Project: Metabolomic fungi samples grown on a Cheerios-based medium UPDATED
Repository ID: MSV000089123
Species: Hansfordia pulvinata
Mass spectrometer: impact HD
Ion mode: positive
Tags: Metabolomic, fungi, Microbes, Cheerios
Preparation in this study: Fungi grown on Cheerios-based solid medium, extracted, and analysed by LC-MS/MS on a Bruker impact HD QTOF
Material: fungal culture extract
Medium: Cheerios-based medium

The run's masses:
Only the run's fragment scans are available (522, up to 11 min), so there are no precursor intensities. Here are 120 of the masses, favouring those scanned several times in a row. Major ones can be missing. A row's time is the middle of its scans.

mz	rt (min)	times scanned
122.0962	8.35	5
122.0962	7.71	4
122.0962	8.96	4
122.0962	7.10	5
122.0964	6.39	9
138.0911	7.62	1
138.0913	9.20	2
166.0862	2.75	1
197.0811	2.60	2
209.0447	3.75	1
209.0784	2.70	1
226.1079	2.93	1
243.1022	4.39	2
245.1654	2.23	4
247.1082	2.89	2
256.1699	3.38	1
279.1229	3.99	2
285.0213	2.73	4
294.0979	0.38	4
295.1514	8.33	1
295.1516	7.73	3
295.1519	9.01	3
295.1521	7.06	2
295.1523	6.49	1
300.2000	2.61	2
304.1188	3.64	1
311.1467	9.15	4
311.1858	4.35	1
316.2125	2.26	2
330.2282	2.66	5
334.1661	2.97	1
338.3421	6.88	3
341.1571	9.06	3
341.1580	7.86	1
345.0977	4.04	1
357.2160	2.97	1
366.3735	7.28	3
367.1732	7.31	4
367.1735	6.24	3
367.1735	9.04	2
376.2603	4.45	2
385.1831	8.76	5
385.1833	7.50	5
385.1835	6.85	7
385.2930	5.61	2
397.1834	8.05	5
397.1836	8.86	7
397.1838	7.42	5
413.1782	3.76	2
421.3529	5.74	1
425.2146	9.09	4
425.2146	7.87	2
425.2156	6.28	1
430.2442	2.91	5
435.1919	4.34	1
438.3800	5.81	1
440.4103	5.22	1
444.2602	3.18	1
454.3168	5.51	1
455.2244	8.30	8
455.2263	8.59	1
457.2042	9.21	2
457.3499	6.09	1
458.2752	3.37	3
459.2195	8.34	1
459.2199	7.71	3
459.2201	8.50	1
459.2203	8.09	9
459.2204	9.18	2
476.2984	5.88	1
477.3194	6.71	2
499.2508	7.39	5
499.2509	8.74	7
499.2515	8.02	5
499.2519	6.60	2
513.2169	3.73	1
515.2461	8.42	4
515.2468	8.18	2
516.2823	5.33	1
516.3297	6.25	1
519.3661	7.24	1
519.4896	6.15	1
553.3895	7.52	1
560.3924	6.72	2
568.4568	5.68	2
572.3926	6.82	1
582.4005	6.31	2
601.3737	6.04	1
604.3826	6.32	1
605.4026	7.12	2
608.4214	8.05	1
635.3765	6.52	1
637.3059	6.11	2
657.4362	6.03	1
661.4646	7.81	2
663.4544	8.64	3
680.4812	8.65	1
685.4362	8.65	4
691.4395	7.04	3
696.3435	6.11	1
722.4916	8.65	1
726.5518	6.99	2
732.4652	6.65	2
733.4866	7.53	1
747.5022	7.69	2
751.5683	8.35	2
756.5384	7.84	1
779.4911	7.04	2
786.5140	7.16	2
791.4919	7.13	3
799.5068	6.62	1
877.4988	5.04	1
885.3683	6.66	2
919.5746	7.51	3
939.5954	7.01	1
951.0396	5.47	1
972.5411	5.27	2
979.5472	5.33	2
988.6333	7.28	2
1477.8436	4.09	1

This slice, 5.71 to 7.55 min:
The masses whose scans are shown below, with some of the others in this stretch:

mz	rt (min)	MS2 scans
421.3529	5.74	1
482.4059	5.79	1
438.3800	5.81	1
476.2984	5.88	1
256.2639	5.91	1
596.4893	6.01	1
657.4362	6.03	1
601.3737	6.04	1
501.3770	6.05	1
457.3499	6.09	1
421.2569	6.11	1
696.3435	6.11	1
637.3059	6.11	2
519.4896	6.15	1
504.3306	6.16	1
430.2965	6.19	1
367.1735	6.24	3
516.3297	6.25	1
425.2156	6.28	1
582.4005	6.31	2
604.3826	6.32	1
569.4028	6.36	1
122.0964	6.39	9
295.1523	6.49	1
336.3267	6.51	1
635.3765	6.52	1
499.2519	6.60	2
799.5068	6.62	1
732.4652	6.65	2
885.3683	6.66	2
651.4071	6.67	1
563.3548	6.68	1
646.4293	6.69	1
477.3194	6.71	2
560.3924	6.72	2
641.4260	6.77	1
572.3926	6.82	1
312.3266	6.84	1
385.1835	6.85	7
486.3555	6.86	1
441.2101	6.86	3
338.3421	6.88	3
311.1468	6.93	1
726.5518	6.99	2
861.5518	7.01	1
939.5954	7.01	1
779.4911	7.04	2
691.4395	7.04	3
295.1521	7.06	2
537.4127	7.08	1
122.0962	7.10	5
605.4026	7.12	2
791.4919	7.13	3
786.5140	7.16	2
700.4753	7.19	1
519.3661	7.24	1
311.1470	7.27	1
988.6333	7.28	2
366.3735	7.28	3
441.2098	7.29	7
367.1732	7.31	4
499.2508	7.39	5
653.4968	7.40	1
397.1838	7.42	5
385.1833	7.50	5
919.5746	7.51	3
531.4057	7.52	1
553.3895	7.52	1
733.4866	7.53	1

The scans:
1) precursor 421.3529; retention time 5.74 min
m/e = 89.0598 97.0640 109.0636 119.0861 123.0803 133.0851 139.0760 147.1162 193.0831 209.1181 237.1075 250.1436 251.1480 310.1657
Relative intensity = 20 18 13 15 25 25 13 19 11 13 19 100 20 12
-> Small ions: 119.0861 C9H11+, 89.0598 C4H9O2+. Commonly read as 89.0598 (polyethylene glycol unit), though other structures fit.

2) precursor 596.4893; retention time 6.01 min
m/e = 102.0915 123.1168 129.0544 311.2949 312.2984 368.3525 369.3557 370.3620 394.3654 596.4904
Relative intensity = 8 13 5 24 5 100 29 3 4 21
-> Composition C35H66NO6+; not identified further. Confidence 0.92.
Peaks:
  102.0915 C5H12NO+
  123.1168 C9H15+
  129.0544 C6H9O3+
  311.2949 C20H39O2+
  368.3525 C23H46NO2+
  596.4904 precursor

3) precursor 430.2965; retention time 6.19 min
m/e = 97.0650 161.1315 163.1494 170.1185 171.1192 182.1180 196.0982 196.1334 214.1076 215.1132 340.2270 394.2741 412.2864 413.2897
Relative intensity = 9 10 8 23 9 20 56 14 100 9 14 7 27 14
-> C26H39NO4, [M+H]+: CCC(C)c1c(O)c(C(=O)C2C3C(C)CC(C)CC3C=CC2C2(C)OC2C)c(O)n1C or an isomer (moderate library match).
Peaks:
  97.0650 C6H9O+
  161.1315 C12H17+
  163.1494 C12H19+
  170.1185 C9H16NO2+
  182.1180 C10H16NO2+
  196.0982 C10H14NO3+
  196.1334 C11H18NO2+
  214.1076 C10H16NO4+
  340.2270 C22H30NO2+
  394.2741 C26H36NO2+
  412.2864 C26H38NO3+
  413.2897 C26H39NO3+•

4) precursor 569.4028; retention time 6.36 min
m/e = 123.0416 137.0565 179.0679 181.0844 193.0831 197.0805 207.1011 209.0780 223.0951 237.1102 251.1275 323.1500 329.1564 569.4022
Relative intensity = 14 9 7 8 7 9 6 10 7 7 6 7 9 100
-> Unassigned.

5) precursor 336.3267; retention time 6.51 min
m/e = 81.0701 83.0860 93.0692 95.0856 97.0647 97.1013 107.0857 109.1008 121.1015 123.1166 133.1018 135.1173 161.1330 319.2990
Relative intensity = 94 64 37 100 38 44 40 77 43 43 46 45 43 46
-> Likely formula C22H41NO ([M+H]+, ion C22H42NO+). Confidence 0.93.
Peaks:
  81.0701 C6H9+
  83.0860 C6H11+
  93.0692 C7H9+
  95.0856 C7H11+
  97.0647 C6H9O+
  97.1013 C7H13+
  107.0857 C8H11+
  109.1008 C8H13+
  121.1015 C9H13+
  123.1166 C9H15+
  133.1018 C10H13+
  135.1173 C10H15+
  161.1330 C12H17+
  319.2990 C22H39O+

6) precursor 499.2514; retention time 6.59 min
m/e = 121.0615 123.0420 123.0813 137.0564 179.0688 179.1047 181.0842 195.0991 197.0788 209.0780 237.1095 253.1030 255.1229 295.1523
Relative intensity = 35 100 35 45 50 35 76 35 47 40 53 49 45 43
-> Unassigned.

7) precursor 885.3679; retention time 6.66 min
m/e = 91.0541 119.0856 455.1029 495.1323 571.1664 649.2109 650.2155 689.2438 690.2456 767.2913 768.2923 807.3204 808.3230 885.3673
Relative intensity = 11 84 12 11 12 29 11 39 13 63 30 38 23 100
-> Tentatively CC(C)(c1ccccc1)c1ccc(OP2(=O)OCC3(CO2)COP(=O)(Oc2ccc(C(C)(C)c4ccccc4)cc2C(C)(C)c2ccccc2)OC3)c(C(C)(C)c2ccccc2)c1 (C53H58O8P2, [M+H]+). Confidence 0.55.
Peaks:
  91.0541 C7H7+
  119.0856 C9H11+
  807.3204 C47H53O8P2+
  885.3673 precursor
Possible structures for C53H58O8P2 [M+H]+ (probability):
  0.55 CC(C)(c1ccccc1)c1ccc(OP2(=O)OCC3(CO2)COP(=O)(Oc2ccc(C(C)(C)c4ccccc4)cc2C(C)(C)c2ccccc2)OC3)c(C(C)(C)c2ccccc2)c1
  0.45 not listed

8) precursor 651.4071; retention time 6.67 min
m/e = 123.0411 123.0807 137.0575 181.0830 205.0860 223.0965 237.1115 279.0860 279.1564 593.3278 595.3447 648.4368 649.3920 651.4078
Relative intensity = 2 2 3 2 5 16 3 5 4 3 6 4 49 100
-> Ranked ion formulas (unconfirmed): C34H60NaO10+, score 0.13. Mass differences fit C4H8 to 595.3447.

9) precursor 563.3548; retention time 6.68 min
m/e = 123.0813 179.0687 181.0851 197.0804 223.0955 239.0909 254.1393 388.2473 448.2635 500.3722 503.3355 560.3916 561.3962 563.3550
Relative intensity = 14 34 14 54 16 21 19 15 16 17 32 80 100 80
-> Tentative composition C30H52NaO8+. This scan alone may not settle the call. Confidence 0.69.
Peaks:
  179.0687 C8H12NaO3+
  197.0804 C10H13O4+
  503.3355 C28H48NaO6+
  563.3550 precursor

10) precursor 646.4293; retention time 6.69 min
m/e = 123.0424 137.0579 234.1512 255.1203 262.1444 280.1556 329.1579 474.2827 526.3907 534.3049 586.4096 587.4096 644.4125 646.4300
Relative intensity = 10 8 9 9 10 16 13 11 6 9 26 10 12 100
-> Mass differences fit C2H4O2 to 586.4096.

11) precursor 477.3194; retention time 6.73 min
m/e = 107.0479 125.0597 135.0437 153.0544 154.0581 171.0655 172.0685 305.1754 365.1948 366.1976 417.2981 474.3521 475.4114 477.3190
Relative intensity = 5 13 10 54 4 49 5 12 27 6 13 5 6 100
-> Likely formula C26H46O6 ([M+Na]+, ion C26H46NaO6+). Confidence 0.89.
Peaks:
  107.0479 C5H8NaO+
  125.0597 C7H9O2+
  135.0437 C8H7O2+
  153.0544 C8H9O3+
  171.0655 C8H11O4+
  365.1948 C18H30NaO6+
  417.2981 C24H42NaO4+
  477.3190 precursor
Possible structures for C26H46O6 [M+Na]+ (probability):
  0.06 CCCCC(CC)COC(=O)C1CCC(OC(C)=O)CC1C(=O)OCC(CC)CCCC (in silico)
  0.04 CCCCC(CC)COC(=O)C1CC(OC(C)=O)CC(C(=O)OCC(CC)CCCC)C1 (in silico)
  0.90 not listed

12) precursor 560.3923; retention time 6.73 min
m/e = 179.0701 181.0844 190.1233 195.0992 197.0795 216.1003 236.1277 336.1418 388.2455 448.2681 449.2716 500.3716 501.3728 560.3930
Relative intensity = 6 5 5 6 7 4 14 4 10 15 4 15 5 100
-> Tentative composition C31H55NNaO6+. This scan alone may not settle the call. Confidence 0.72.
Peaks:
  179.0701 C10H11O3+
  190.1233 C12H16NO+
  216.1003 C11H15NNaO2+
  336.1418 C15H23NNaO6+
  388.2455 C21H35NNaO4+
  448.2681 C23H39NNaO6+
  500.3716 C29H51NNaO4+
  560.3930 precursor

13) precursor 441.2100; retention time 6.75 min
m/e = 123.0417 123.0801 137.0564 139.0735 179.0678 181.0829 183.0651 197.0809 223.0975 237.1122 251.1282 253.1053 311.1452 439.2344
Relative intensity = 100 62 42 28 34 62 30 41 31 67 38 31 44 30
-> Likely formula C20H34O9 ([M+Na]+, ion C20H34NaO9+). This scan alone may not settle the call. Confidence 0.79.
Peaks:
  139.0735 C6H12NaO2+
  179.0678 C8H12NaO3+
  183.0651 C9H11O4+
  197.0809 C10H13O4+
  223.0975 C12H15O4+
  251.1282 C14H19O4+
  253.1053 C11H18NaO5+
  311.1452 C14H24NaO6+

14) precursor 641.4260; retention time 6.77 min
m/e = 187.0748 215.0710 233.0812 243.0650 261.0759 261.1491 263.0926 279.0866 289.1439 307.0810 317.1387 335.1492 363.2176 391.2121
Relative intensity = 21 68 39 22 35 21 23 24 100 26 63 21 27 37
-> Tentative composition C35H61O10+. This ion alone may not settle the call. Confidence 0.63.
Peaks:
  187.0748 C12H11O2+
  215.0710 C13H11O3+
  233.0812 C13H13O4+
  243.0650 C14H11O4+
  261.0759 C14H13O5+
  261.1491 C16H21O3+
  263.0926 C14H15O5+
  279.0866 C14H15O6+
  289.1439 C17H21O4+
  307.0810 C15H15O7+
  317.1387 C18H21O5+
  335.1492 C18H23O6+
  363.2176 C21H31O5+

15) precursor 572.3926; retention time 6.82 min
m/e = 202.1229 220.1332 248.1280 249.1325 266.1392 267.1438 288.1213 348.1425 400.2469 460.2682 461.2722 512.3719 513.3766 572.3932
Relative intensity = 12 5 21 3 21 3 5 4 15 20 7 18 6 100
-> Mass differences fit C2H4O2 to 512.3719.

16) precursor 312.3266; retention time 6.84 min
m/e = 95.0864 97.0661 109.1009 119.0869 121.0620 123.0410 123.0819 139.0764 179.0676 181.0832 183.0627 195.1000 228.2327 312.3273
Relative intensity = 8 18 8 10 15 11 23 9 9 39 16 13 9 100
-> Small ions: 109.1009 C8H13+, 97.0661 C6H9O+, 95.0864 C7H11+.

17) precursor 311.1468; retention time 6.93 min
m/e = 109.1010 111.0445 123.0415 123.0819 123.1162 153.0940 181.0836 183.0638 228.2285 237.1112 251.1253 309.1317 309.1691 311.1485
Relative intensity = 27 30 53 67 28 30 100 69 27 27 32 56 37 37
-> Tentative composition C14H24NaO6+. Confidence 0.55.
Peaks:
  109.1010 C8H13+
  111.0445 C6H7O2+
  123.1162 C9H15+
  183.0638 C7H12NaO4+
  251.1253 C12H20NaO4+
  311.1485 precursor

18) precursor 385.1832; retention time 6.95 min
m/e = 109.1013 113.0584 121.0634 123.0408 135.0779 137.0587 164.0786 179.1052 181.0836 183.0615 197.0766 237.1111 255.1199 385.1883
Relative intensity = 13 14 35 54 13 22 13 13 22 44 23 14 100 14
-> Tentative composition C17H30NaO8+. Confidence 0.60.
Peaks:
  109.1013 C8H13+
  113.0584 C4H10NaO2+
  121.0634 C6H10NaO+
  135.0779 C7H12NaO+
  179.1052 C9H16NaO2+
  255.1199 C11H20NaO5+
  385.1883 precursor

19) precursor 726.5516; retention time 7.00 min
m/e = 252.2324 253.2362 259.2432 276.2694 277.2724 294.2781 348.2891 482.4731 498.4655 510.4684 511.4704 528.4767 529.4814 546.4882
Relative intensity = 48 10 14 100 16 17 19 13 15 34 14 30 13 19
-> Likely the lipid HexCer 35:3;O3 (C41H75NO9, [M+H]+). Confidence 0.90.
Peaks:
  252.2324 C16H30NO+
  259.2432 C19H31+
  276.2694 C19H34N+
  294.2781 C19H36NO+
  348.2891 C22H38NO2+
  482.4731 C34H60N+
  498.4655 C34H60NO+
  528.4767 C35H62NO2+
  546.4882 C35H64NO3+

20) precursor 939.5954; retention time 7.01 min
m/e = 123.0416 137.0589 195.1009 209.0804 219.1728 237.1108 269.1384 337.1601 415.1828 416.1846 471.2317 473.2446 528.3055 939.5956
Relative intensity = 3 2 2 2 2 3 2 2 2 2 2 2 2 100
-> Tentatively CC(C)(C)c1cc(CCC(=O)OCC(CO)(COC(=O)CCc2cc(C(C)(C)C)c(O)c(C(C)(C)C)c2)COC(=O)CCc2cc(C(C)(C)C)c(O)c(C(C)(C)C)c2)cc(C(C)(C)C)c1O (C56H84O10, [M+Na]+). This ion alone may not settle the call. Confidence 0.60.
Peaks:
  219.1728 C13H24NaO+
  269.1384 C14H21O5+
  416.1846 C23H28O7+•
  939.5956 precursor

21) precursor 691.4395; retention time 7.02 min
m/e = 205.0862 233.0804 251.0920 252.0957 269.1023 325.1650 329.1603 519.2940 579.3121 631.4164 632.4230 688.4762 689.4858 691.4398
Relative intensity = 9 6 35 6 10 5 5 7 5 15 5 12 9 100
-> Likely formula C37H64O10 ([M+Na]+, ion C37H64NaO10+). Confidence 0.74.
Peaks:
  205.0862 C12H13O3+
  251.0920 C13H15O5+
  269.1023 C13H17O6+
  325.1650 C17H25O6+
  329.1603 C16H25O7+
  519.2940 C27H44NaO8+
  579.3121 C29H48NaO10+
  631.4164 C35H60NaO8+
  632.4230 C35H61NaO8+•
  691.4398 precursor

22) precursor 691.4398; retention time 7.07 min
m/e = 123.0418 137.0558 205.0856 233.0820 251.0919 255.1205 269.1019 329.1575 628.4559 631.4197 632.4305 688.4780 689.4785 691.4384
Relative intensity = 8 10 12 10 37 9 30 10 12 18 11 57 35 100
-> Likely formula C37H64O10 ([M+Na]+, ion C37H64NaO10+). Confidence 0.75.
Peaks:
  205.0856 C12H13O3+
  233.0820 C13H13O4+
  251.0919 C13H15O5+
  255.1205 C11H20NaO5+
  631.4197 C35H60NaO8+
  691.4384 precursor

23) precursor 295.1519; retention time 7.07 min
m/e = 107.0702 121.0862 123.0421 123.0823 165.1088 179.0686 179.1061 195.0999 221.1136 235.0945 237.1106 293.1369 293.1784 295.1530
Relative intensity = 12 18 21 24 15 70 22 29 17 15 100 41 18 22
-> Tentative composition C14H24NaO5+. This scan alone may not settle the call. Confidence 0.77.
Peaks:
  107.0702 C4H11O3+
  121.0862 C5H13O3+
  179.0686 C8H12NaO3+
  179.1061 C11H15O2+
  221.1136 C11H18NaO3+
  235.0945 C11H16NaO4+
  295.1530 precursor
Possible structures for C14H24O5 [M+Na]+ (probability):
  0.12 1,2-bis[(4S)-2,2-dimethyl-1,3-dioxolan-4-yl]but-3-en-2-ol, C=CC(O)(CC1COC(C)(C)O1)C1COC(C)(C)O1
  0.88 not listed

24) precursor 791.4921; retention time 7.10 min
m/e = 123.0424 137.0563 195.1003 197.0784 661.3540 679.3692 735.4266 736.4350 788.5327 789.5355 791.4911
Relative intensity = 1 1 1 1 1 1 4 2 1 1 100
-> Tentative composition C42H72NaO12+. This scan alone may not settle the call. Confidence 0.67.
Peaks:
  197.0784 C8H14NaO4+
  661.3540 C34H54NaO11+
  679.3692 C34H56NaO12+
  735.4266 C38H64NaO12+
  736.4350 C38H65NaO12+•
  791.4911 precursor

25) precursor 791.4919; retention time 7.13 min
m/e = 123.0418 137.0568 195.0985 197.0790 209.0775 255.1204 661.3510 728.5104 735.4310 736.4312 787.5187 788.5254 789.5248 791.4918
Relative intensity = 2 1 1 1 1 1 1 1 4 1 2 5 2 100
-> Tentative composition C42H72NaO12+. This scan alone may not settle the call. Confidence 0.72.
Peaks:
  197.0790 C8H14NaO4+
  255.1204 C11H20NaO5+
  735.4310 C38H64NaO12+
  791.4918 precursor

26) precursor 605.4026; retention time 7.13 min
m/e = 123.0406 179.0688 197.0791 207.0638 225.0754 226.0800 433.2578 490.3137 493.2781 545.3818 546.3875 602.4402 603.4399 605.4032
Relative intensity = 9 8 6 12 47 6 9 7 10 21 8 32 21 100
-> Tentative composition C33H58NaO8+. Confidence 0.58.
Peaks:
  179.0688 C8H12NaO3+
  197.0791 C8H14NaO4+
  207.0638 C9H12NaO4+
  225.0754 C11H13O5+
  433.2578 C23H38NaO6+
  493.2781 C25H42NaO8+
  545.3818 C31H54NaO6+
  605.4032 precursor

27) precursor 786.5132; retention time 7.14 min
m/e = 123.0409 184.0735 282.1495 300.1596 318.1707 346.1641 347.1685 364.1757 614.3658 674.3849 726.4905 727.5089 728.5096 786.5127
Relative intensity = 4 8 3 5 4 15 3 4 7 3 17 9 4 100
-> Mass differences fit C2H4O2 to 726.4905.

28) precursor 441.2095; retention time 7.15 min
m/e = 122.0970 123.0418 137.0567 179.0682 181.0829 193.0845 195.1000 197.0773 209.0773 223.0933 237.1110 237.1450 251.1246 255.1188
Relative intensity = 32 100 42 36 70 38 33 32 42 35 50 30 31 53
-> Likely formula C20H34O9 ([M+Na]+, ion C20H34NaO9+). This scan alone may not settle the call. Confidence 0.73.
Peaks:
  179.0682 C8H12NaO3+
  193.0845 C9H14NaO3+
  197.0773 C8H14NaO4+
  223.0933 C10H16NaO4+
  237.1450 C12H22NaO3+
  251.1246 C12H20NaO4+
  255.1188 C11H20NaO5+

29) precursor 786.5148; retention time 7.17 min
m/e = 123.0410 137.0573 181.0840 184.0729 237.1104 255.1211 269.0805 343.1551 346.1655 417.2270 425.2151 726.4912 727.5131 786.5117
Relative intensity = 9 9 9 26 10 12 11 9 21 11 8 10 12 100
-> Mass differences fit C2H4O2 to 726.4912.

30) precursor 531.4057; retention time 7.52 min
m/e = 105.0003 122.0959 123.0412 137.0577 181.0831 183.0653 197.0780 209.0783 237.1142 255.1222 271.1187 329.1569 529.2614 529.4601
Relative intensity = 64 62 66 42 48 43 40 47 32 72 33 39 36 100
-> Tentative composition C30H59O5S+. This spectrum alone may not be enough to confirm it.

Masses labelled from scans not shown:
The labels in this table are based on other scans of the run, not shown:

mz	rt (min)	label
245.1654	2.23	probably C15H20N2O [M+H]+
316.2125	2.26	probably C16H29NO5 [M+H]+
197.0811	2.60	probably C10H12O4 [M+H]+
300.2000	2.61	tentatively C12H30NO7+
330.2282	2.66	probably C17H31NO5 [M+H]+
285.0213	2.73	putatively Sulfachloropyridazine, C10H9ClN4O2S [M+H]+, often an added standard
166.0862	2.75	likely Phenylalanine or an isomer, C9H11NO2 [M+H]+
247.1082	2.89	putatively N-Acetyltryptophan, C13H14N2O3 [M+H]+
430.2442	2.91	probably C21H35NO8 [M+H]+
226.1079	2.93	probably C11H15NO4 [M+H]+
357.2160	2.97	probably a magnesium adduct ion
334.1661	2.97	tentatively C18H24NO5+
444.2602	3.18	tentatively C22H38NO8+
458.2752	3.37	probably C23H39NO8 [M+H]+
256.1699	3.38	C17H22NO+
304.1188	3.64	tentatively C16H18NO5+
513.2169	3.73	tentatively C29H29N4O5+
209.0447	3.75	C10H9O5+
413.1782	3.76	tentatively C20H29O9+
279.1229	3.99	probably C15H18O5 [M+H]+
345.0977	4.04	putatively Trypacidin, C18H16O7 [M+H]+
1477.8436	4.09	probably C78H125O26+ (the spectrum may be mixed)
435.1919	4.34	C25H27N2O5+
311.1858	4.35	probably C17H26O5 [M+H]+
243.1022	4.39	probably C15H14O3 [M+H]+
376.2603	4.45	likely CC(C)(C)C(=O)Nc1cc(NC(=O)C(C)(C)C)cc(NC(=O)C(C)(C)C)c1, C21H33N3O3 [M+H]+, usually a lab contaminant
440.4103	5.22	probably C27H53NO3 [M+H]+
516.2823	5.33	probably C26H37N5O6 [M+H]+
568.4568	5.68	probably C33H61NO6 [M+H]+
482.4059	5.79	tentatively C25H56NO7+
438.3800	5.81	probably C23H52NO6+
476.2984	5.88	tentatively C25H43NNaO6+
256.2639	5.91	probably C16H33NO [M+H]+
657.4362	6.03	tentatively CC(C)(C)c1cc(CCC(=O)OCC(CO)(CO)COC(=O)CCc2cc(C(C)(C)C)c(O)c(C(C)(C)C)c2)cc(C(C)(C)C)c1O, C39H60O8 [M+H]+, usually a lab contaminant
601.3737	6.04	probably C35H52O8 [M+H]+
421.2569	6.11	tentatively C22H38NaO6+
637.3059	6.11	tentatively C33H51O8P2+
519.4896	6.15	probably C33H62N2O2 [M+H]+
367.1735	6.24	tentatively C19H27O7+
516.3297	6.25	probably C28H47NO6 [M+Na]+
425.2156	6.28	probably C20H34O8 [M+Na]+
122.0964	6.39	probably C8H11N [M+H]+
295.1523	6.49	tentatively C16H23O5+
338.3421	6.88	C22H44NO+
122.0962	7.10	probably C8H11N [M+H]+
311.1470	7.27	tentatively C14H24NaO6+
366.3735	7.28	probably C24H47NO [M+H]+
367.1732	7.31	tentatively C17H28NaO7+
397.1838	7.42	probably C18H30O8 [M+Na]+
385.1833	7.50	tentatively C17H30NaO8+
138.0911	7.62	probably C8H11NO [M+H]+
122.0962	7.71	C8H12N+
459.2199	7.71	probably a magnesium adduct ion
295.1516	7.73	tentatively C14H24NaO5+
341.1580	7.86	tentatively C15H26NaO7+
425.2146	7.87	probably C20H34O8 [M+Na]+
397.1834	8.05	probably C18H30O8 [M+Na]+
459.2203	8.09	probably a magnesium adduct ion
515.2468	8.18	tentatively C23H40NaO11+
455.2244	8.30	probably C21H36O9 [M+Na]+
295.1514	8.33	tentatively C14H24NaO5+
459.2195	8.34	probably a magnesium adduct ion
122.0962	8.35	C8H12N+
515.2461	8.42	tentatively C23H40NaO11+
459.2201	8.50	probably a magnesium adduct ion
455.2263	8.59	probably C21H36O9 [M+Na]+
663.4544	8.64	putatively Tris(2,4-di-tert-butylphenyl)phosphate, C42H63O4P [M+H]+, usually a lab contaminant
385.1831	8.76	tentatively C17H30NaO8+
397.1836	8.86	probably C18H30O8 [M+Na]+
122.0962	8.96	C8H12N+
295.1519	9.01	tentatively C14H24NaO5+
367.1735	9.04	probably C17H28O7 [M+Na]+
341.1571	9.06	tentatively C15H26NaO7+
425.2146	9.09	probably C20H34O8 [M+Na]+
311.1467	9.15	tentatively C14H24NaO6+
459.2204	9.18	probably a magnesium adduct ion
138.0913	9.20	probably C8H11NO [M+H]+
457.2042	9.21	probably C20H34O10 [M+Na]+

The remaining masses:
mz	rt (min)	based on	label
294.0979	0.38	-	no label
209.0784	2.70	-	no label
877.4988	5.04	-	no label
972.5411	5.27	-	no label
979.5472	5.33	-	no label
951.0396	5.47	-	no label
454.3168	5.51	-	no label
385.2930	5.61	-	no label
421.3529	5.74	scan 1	no label
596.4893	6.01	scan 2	C35H66NO6+
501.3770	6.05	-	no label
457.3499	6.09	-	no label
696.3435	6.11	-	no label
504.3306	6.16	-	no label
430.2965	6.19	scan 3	tentatively CCC(C)c1c(O)c(C(=O)C2C3C(C)CC(C)CC3C=CC2C2(C)OC2C)c(O)n1C or an isomer, C26H39NO4 [M+H]+
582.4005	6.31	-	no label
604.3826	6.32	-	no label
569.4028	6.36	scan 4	no label
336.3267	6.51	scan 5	probably C22H41NO [M+H]+
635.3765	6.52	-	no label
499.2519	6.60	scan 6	no label
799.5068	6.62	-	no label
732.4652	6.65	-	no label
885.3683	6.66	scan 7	tentatively CC(C)(c1ccccc1)c1ccc(OP2(=O)OCC3(CO2)COP(=O)(Oc2ccc(C(C)(C)c4ccccc4)cc2C(C)(C)c2ccccc2)OC3)c(C(C)(C)c2ccccc2)c1, C53H58O8P2 [M+H]+, usually a lab contaminant
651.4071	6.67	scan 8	no label
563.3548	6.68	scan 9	tentatively C30H52NaO8+
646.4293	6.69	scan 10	no label
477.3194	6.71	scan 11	probably C26H46O6 [M+Na]+
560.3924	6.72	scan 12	tentatively C31H55NNaO6+
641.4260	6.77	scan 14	tentatively C35H61O10+
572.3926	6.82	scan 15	no label
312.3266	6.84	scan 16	no label
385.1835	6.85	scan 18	tentatively C17H30NaO8+
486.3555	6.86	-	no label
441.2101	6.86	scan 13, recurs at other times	probably C20H34O9 [M+Na]+ (perhaps background, or a peak's tail)
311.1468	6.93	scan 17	tentatively C14H24NaO6+
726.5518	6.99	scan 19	likely HexCer 35:3;O3, C41H75NO9 [M+H]+
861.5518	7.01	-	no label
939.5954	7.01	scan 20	tentatively CC(C)(C)c1cc(CCC(=O)OCC(CO)(COC(=O)CCc2cc(C(C)(C)C)c(O)c(C(C)(C)C)c2)COC(=O)CCc2cc(C(C)(C)C)c(O)c(C(C)(C)C)c2)cc(C(C)(C)C)c1O, C56H84O10 [M+Na]+, usually a lab contaminant
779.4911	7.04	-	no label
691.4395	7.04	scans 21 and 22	probably C37H64O10 [M+Na]+
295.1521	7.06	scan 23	tentatively C14H24NaO5+
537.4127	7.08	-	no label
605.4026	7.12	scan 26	tentatively C33H58NaO8+
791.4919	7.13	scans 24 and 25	tentatively C42H72NaO12+
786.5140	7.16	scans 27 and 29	no label
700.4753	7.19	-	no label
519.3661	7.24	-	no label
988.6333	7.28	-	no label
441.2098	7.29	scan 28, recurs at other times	probably C20H34O9 [M+Na]+ (perhaps background, or a peak's tail)
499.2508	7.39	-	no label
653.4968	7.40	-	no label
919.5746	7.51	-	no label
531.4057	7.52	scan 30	tentatively C30H59O5S+
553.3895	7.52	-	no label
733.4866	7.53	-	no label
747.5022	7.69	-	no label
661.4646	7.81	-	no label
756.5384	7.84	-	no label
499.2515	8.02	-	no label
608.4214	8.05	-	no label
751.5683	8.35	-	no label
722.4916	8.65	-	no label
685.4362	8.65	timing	probably [M+Na]+ of the molecule that gives 663.4544 (putatively Tris(2,4-di-tert-butylphenyl)phosphate), usually a lab contaminant
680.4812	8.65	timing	probably [M+NH4]+ of the molecule that gives 663.4544 (putatively Tris(2,4-di-tert-butylphenyl)phosphate), usually a lab contaminant
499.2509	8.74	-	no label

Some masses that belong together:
- At 8.64 min, 3 masses probably come from one molecule, putatively Tris(2,4-di-tert-butylphenyl)phosphate (C42H63O4P), usually a lab contaminant: 663.4544 [M+H]+, 685.4362 [M+Na]+ and 680.4812 [M+NH4]+.